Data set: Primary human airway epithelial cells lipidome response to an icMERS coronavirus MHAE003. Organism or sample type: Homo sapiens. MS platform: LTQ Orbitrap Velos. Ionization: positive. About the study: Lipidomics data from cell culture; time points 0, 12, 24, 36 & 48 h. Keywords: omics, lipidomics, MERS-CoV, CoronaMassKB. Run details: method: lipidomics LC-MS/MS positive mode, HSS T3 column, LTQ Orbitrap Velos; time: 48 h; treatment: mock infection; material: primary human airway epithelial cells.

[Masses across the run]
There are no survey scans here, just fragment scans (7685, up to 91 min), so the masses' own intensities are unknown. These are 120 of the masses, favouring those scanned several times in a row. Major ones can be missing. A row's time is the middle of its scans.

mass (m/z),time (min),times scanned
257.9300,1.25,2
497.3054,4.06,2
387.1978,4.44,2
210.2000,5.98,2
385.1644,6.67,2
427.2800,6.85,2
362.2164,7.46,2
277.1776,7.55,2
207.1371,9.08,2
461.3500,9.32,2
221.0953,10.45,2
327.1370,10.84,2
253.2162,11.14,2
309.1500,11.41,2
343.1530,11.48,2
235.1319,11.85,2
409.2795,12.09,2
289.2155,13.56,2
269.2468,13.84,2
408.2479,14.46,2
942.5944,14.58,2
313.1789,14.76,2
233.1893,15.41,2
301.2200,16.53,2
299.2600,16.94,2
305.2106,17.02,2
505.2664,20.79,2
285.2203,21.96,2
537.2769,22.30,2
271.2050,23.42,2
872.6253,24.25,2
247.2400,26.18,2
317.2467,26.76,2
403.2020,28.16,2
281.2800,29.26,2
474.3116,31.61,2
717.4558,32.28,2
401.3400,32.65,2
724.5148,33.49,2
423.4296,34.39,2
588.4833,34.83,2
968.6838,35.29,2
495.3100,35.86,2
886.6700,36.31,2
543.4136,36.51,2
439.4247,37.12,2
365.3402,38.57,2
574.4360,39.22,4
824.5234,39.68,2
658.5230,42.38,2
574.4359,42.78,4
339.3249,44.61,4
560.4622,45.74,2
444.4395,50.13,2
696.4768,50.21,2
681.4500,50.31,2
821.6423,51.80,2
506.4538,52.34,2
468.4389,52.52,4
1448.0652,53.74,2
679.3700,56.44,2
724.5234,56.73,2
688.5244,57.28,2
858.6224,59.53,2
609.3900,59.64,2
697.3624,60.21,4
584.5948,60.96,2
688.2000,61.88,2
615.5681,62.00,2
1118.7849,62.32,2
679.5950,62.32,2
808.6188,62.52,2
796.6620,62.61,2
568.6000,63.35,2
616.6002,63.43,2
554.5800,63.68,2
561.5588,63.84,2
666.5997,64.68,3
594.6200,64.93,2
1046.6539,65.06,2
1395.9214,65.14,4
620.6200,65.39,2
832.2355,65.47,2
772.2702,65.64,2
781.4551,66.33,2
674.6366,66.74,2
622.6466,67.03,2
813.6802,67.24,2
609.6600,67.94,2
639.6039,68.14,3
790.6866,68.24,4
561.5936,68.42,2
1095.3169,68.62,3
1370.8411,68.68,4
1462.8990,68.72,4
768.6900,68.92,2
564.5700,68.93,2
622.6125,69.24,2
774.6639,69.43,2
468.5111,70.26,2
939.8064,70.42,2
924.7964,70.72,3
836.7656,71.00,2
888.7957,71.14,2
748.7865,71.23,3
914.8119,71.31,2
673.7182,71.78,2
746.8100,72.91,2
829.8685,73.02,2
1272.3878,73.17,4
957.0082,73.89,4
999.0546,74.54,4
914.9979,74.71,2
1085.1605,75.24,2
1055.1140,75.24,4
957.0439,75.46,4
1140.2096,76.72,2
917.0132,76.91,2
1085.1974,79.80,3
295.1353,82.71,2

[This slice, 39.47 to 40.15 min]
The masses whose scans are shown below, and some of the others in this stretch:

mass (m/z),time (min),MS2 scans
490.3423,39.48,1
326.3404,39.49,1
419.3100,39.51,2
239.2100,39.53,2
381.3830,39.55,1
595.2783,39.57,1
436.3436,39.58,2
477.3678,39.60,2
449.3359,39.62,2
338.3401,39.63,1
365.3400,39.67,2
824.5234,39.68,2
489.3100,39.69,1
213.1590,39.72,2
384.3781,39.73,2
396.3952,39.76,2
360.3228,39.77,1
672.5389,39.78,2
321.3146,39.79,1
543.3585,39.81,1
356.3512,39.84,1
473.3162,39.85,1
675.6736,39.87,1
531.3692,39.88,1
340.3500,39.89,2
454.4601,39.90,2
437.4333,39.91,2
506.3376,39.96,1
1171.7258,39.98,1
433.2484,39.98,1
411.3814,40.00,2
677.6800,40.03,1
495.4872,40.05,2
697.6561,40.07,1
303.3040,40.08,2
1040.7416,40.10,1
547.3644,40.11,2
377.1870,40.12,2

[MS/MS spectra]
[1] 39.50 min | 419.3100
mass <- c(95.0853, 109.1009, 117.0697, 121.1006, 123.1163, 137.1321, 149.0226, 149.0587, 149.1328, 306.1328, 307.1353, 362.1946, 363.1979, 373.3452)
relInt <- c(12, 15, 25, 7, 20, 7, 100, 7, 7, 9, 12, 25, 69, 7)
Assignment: Low-mass fragments fit 149.1328 C11H17+, 137.1321 C10H17+, 123.1163 C9H15+, 121.1006 C9H13+, 117.0697 C9H9+, 109.1009 C8H13+, 95.0853 C7H11+. Formula: undetermined. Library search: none.

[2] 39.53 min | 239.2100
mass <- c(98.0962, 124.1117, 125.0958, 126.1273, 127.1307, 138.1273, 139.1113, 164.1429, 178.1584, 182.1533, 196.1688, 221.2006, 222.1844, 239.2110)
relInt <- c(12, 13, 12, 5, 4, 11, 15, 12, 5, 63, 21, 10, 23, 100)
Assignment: Likely formula C14H26N2O ([M+H]+, ion C14H27N2O+).
Peaks: 239.2110 = C14H27N2O+ precursor; 222.1844 = C14H24NO+ loss of NH3; 221.2006 = C14H25N2+ loss of H2O; 196.1688 = C12H22NO+ loss of C2H5N; 182.1533 = C11H20NO+ loss of C3H7N; 178.1584 = C12H20N+ loss of C2H7NO; 164.1429 = C11H18N+ loss of C3H9NO; 139.1113 = C9H15O+; 138.1273 = C9H16N+; 126.1273 = C8H16N+; 125.0958 = C8H13O+; 124.1117 = C8H14N+; 98.0962 = C6H12N+

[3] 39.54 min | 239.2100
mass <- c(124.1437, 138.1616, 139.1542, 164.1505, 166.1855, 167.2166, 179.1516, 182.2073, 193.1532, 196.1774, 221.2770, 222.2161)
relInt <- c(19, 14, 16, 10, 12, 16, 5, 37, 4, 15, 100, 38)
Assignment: The ion is C14H27N2O+. A better scan would help confirm this. Some main peaks are unassigned, so the spectrum may be mixed.

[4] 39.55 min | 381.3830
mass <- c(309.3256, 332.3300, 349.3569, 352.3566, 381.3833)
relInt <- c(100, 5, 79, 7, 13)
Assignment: Precursor loses CH4O to 349.3569. Candidate ion formulas, none certain: C24H49N2O+ 0.77. The first would be C24H48N2O as [M+H]+. Assuming C24H49N2O+: assigned product ions: 352.3566 C23H46NO+, 349.3569 C23H45N2+, 332.3300 C23H42N+, 309.3256 C20H41N2+. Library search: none.

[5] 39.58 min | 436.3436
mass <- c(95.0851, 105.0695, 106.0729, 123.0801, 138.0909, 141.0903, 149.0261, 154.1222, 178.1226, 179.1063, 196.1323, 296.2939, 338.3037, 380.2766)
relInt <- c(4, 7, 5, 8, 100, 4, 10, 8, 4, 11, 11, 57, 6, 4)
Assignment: Low-mass fragments fit 105.0695 C8H9+. Candidate ion formulas, none certain: C23H50NO4S+ 0.18. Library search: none.

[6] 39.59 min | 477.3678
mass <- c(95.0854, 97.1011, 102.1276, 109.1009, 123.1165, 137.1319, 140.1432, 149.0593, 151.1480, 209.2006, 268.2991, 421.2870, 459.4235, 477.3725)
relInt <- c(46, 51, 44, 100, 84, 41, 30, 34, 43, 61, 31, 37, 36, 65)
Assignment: Low-mass fragments fit 151.1480 C11H19+, 140.1432 C9H18N+, 137.1319 C10H17+, 123.1165 C9H15+, 109.1009 C8H13+, 102.1276 C6H16N+, 97.1011 C7H13+, 95.0854 C7H11+. Candidate ion formulas, none certain: C28H49N2O4+ 0.23. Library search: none.

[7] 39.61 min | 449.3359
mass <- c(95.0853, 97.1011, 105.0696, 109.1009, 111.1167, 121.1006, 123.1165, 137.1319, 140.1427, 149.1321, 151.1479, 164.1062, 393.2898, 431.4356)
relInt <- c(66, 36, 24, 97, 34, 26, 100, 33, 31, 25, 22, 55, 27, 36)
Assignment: Low-mass fragments fit 151.1479 C11H19+, 149.1321 C11H17+, 140.1427 C9H18N+, 137.1319 C10H17+, 123.1165 C9H15+, 121.1006 C9H13+, 111.1167 C8H15+, 109.1009 C8H13+, 105.0696 C8H9+, 97.1011 C7H13+, 95.0853 C7H11+. Candidate ion formulas, none certain: C26H45N2O4+ 0.44. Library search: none.

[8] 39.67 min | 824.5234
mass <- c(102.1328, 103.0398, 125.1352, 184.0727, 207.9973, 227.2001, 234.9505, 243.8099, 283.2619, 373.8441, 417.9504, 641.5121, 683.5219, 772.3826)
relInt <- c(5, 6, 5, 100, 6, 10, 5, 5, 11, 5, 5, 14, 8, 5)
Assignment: Level 3: PC 40:11 | C48H74NO8P | [M+H]+.
Peaks: 641.5121 = C41H69O5+; 283.2619 = C18H35O2+; 227.2001 = C14H27O2+; 184.0727 = C5H15NO4P+; 103.0398 = C4H7O3+

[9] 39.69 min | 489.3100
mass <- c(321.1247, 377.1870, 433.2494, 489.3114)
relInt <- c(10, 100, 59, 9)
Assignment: Likely formula C29H45O4P ([M+H]+, ion C29H46O4P+).
Peaks: 489.3114 = C29H46O4P+ precursor; 433.2494 = C25H38O4P+ loss of C4H8; 377.1870 = C21H30O4P+; 321.1247 = C17H22O4P+
Structure candidates for C29H45O4P [M+H]+, most likely first: 0.31 bis(2,4-ditert-butylphenyl) methyl phosphate, COP(=O)(Oc1ccc(C(C)(C)C)cc1C(C)(C)C)Oc1ccc(C(C)(C)C)cc1C(C)(C)C; 0.69 something else

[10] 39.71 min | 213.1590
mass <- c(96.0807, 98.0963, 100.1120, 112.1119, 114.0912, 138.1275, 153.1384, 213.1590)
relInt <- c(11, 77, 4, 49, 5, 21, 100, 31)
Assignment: Likely formula C11H20N2O2 ([M+H]+, ion C11H21N2O2+).
Peaks: 213.1590 = C11H21N2O2+ precursor; 153.1384 = C9H17N2+ loss of C2H4O2; 138.1275 = C9H16N+ loss of C2H5NO2; 114.0912 = C6H12NO+ loss of C5H9NO; 112.1119 = C7H14N+; 100.1120 = C6H14N+; 98.0963 = C6H12N+; 96.0807 = C6H10N+

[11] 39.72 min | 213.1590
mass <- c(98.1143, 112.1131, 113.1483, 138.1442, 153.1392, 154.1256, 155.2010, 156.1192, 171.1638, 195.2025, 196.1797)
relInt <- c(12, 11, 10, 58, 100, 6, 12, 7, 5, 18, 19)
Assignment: Likely formula C11H20N2O2 ([M+H]+, ion C11H21N2O2+). Some main peaks are unassigned, so the spectrum may be mixed.

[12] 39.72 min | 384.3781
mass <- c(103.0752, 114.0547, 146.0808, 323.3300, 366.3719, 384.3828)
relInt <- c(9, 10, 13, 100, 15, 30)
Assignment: Low-mass fragments fit 146.0808 C6H12NO3+, 114.0547 C5H8NO2+. Formula: undetermined. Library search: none.

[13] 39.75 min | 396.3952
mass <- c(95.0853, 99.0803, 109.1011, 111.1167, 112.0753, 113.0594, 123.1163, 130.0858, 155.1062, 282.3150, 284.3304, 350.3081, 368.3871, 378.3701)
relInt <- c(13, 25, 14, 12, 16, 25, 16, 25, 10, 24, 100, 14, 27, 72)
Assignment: Low-mass fragments fit 123.1163 C9H15+, 111.1167 C8H15+, 109.1011 C8H13+, 95.0853 C7H11+. Formula: undetermined. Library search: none.

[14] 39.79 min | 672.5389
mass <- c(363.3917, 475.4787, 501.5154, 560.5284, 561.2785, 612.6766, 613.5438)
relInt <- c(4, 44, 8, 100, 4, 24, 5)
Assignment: Likely inorganic or metal-containing ion. A better scan would help confirm this.

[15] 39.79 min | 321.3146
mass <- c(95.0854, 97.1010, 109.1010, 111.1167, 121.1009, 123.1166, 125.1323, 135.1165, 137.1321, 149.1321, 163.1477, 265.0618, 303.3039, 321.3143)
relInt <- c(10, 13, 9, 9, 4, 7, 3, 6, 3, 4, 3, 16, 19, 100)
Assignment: The ion is C22H41O+.
Peaks: 321.3143 = C22H41O+ precursor; 303.3039 = C22H39+ loss of H2O; 163.1477 = C12H19+; 149.1321 = C11H17+; 137.1321 = C10H17+; 135.1165 = C10H15+; 125.1323 = C9H17+; 123.1166 = C9H15+; 121.1009 = C9H13+; 111.1167 = C8H15+; 109.1010 = C8H13+; 97.1010 = C7H13+; 95.0854 = C7H11+

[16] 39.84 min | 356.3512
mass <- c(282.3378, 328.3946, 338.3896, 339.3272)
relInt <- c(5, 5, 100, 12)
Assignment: The ion is C22H46NO2+. Some main peaks are unassigned, so the spectrum may be mixed.

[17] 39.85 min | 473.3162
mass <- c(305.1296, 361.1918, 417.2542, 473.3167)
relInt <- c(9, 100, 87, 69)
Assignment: Likely formula C29H45O3P ([M+H]+, ion C29H46O3P+).
Peaks: 473.3167 = C29H46O3P+ precursor; 417.2542 = C25H38O3P+ loss of C4H8; 361.1918 = C21H30O3P+; 305.1296 = C17H22O3P+

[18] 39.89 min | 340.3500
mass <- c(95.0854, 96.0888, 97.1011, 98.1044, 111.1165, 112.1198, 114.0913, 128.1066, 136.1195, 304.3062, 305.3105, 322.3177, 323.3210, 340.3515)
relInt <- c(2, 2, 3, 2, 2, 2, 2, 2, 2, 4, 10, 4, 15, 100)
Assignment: Low-mass fragments fit 111.1165 C8H15+, 97.1011 C7H13+, 95.0854 C7H11+. Formula: undetermined. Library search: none.

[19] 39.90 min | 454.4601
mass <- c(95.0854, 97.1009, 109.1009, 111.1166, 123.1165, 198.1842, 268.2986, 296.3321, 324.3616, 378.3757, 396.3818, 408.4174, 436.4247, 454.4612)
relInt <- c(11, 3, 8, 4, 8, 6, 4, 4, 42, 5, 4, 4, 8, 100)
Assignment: The ion is C29H60NO2+.
Peaks: 454.4612 = C29H60NO2+ precursor; 408.4174 = C27H54NO+ loss of C2H6O; 396.3818 = C25H50NO2+ loss of C4H10; 324.3616 = C22H46N+; 296.3321 = C20H42N+; 268.2986 = C18H38N+; 198.1842 = C12H24NO+; 123.1165 = C9H15+; 111.1166 = C8H15+; 109.1009 = C8H13+; 97.1009 = C7H13+; 95.0854 = C7H11+

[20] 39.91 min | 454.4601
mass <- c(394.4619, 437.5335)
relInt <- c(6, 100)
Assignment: Best ion formula, uncertain: C29H60NO2+. Some main peaks are unassigned, so the spectrum may be mixed.

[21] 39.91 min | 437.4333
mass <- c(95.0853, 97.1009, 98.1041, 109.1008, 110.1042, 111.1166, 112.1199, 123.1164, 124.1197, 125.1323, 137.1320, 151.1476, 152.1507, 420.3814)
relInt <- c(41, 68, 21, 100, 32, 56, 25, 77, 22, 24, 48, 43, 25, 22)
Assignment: Best ion formula, uncertain: C29H57O2+.
Peaks: 151.1476 = C11H19+; 137.1320 = C10H17+; 125.1323 = C9H17+; 123.1164 = C9H15+; 111.1166 = C8H15+; 109.1008 = C8H13+; 97.1009 = C7H13+; 95.0853 = C7H11+

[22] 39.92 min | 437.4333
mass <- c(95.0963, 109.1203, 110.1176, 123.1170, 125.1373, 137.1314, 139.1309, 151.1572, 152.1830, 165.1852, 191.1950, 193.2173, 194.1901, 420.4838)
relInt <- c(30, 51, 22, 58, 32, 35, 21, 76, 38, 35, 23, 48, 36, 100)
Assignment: Best ion formula, uncertain: C29H57O2+. A better scan would help confirm this. Some main peaks are unassigned, so the spectrum may be mixed.

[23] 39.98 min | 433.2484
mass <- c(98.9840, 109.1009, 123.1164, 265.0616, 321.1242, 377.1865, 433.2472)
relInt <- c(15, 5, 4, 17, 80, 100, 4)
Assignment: Likely formula C25H37O4P ([M+H]+, ion C25H38O4P+).
Peaks: 433.2472 = C25H38O4P+ precursor; 377.1865 = C21H30O4P+ loss of C4H8; 321.1242 = C17H22O4P+; 265.0616 = C13H14O4P+; 123.1164 = C9H15+; 109.1009 = C8H13+; 98.9840 = H4O4P+

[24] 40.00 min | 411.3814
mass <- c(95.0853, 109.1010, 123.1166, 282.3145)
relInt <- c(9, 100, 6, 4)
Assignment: Best ion formula, uncertain: C26H51O3+.
Peaks: 123.1166 = C9H15+; 109.1010 = C8H13+; 95.0853 = C7H11+

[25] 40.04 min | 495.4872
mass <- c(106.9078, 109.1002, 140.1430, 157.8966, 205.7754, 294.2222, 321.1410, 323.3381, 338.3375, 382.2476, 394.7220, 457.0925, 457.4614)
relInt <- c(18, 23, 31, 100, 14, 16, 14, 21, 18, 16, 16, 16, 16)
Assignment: Best ion formula, uncertain: C31H63N2O2+. A better scan would help confirm this.

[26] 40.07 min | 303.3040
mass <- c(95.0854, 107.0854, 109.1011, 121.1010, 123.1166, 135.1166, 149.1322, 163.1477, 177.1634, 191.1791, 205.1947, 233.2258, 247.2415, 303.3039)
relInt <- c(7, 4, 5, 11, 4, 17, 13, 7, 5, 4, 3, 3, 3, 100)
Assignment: The ion is C22H39+.
Peaks: 303.3039 = C22H39+ precursor; 247.2415 = C18H31+ loss of C4H8; 233.2258 = C17H29+ loss of C5H10; 205.1947 = C15H25+ loss of C7H14; 191.1791 = C14H23+; 177.1634 = C13H21+; 163.1477 = C12H19+; 149.1322 = C11H17+; 135.1166 = C10H15+; 123.1166 = C9H15+; 121.1010 = C9H13+; 109.1011 = C8H13+; 107.0854 = C8H11+; 95.0854 = C7H11+
Structure candidates for C22H38 [M+H]+, most likely first: 0.11 CCC=CCC=CCC=CCC=CCCCCCCCCC (in silico); 0.89 something else

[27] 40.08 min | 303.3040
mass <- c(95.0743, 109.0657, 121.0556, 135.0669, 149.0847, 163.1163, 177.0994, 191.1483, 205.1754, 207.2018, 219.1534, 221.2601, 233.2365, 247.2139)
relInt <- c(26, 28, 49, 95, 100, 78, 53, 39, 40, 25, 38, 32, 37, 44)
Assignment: The ion is C22H39+. A better scan would help confirm this. Some main peaks are unassigned, so the spectrum may be mixed.

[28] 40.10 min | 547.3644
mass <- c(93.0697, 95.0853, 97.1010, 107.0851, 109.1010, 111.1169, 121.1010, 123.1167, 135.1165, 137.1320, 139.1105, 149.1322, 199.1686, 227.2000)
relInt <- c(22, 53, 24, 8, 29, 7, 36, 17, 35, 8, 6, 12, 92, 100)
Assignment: Low-mass fragments fit 149.1322 C11H17+, 137.1320 C10H17+, 135.1165 C10H15+, 123.1167 C9H15+, 121.1010 C9H13+, 111.1169 C8H15+, 109.1010 C8H13+, 107.0851 C8H11+, 97.1010 C7H13+, 95.0853 C7H11+, 93.0697 C7H9+. Candidate ion formulas, none certain: C29H55O7S+ 0.21. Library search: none.

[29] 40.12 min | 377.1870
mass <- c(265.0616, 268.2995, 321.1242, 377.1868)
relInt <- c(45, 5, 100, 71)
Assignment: Best ion formula, uncertain: C21H30O4P+.
Peaks: 377.1868 = C21H30O4P+ precursor; 321.1242 = C17H22O4P+ loss of C4H8; 265.0616 = C13H14O4P+
Structure candidates for C21H29O4P [M+H]+, most likely first: 0.13 bis(4-tert-butylphenyl) methyl phosphate, COP(=O)(Oc1ccc(C(C)(C)C)cc1)Oc1ccc(C(C)(C)C)cc1; 0.04 bis(2-tert-butylphenyl) methyl phosphate, COP(=O)(Oc1ccccc1C(C)(C)C)Oc1ccccc1C(C)(C)C; 0.83 something else

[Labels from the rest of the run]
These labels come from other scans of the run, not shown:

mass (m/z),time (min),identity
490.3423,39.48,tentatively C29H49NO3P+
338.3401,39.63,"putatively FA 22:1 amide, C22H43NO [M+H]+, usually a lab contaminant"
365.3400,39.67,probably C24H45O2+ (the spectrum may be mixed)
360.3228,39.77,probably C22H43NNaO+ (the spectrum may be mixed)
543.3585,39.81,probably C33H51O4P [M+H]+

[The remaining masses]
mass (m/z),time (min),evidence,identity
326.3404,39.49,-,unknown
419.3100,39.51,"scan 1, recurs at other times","unknown (perhaps background, or a peak's tail)"
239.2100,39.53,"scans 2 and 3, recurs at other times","probably C14H26N2O [M+H]+ (perhaps background, or a peak's tail)"
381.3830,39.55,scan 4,unknown
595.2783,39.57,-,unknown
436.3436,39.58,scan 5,unknown
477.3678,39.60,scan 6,unknown
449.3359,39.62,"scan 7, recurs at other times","unknown (perhaps background, or a peak's tail)"
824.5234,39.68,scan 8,"PC 40:11, C48H74NO8P [M+H]+"
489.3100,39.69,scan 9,probably C29H45O4P [M+H]+
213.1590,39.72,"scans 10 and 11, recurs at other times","probably C11H20N2O2 [M+H]+ (perhaps background, or a peak's tail)"
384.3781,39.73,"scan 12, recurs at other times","unknown (perhaps background, or a peak's tail)"
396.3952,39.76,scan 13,unknown
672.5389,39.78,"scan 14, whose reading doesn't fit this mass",unknown
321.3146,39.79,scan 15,C22H41O+
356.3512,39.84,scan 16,probably C22H46NO2+ (the spectrum may be mixed)
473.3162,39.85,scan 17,probably C29H45O3P [M+H]+
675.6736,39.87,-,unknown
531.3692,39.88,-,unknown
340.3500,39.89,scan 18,unknown
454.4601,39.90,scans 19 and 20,C29H60NO2+
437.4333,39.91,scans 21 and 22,tentatively C29H57O2+
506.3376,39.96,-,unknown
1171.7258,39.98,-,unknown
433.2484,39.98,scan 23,probably C25H37O4P [M+H]+
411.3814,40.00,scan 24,tentatively C26H51O3+
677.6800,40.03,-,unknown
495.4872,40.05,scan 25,tentatively C31H63N2O2+
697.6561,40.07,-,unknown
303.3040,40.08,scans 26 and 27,C22H39+
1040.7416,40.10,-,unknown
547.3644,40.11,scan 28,unknown
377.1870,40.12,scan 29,tentatively C21H30O4P+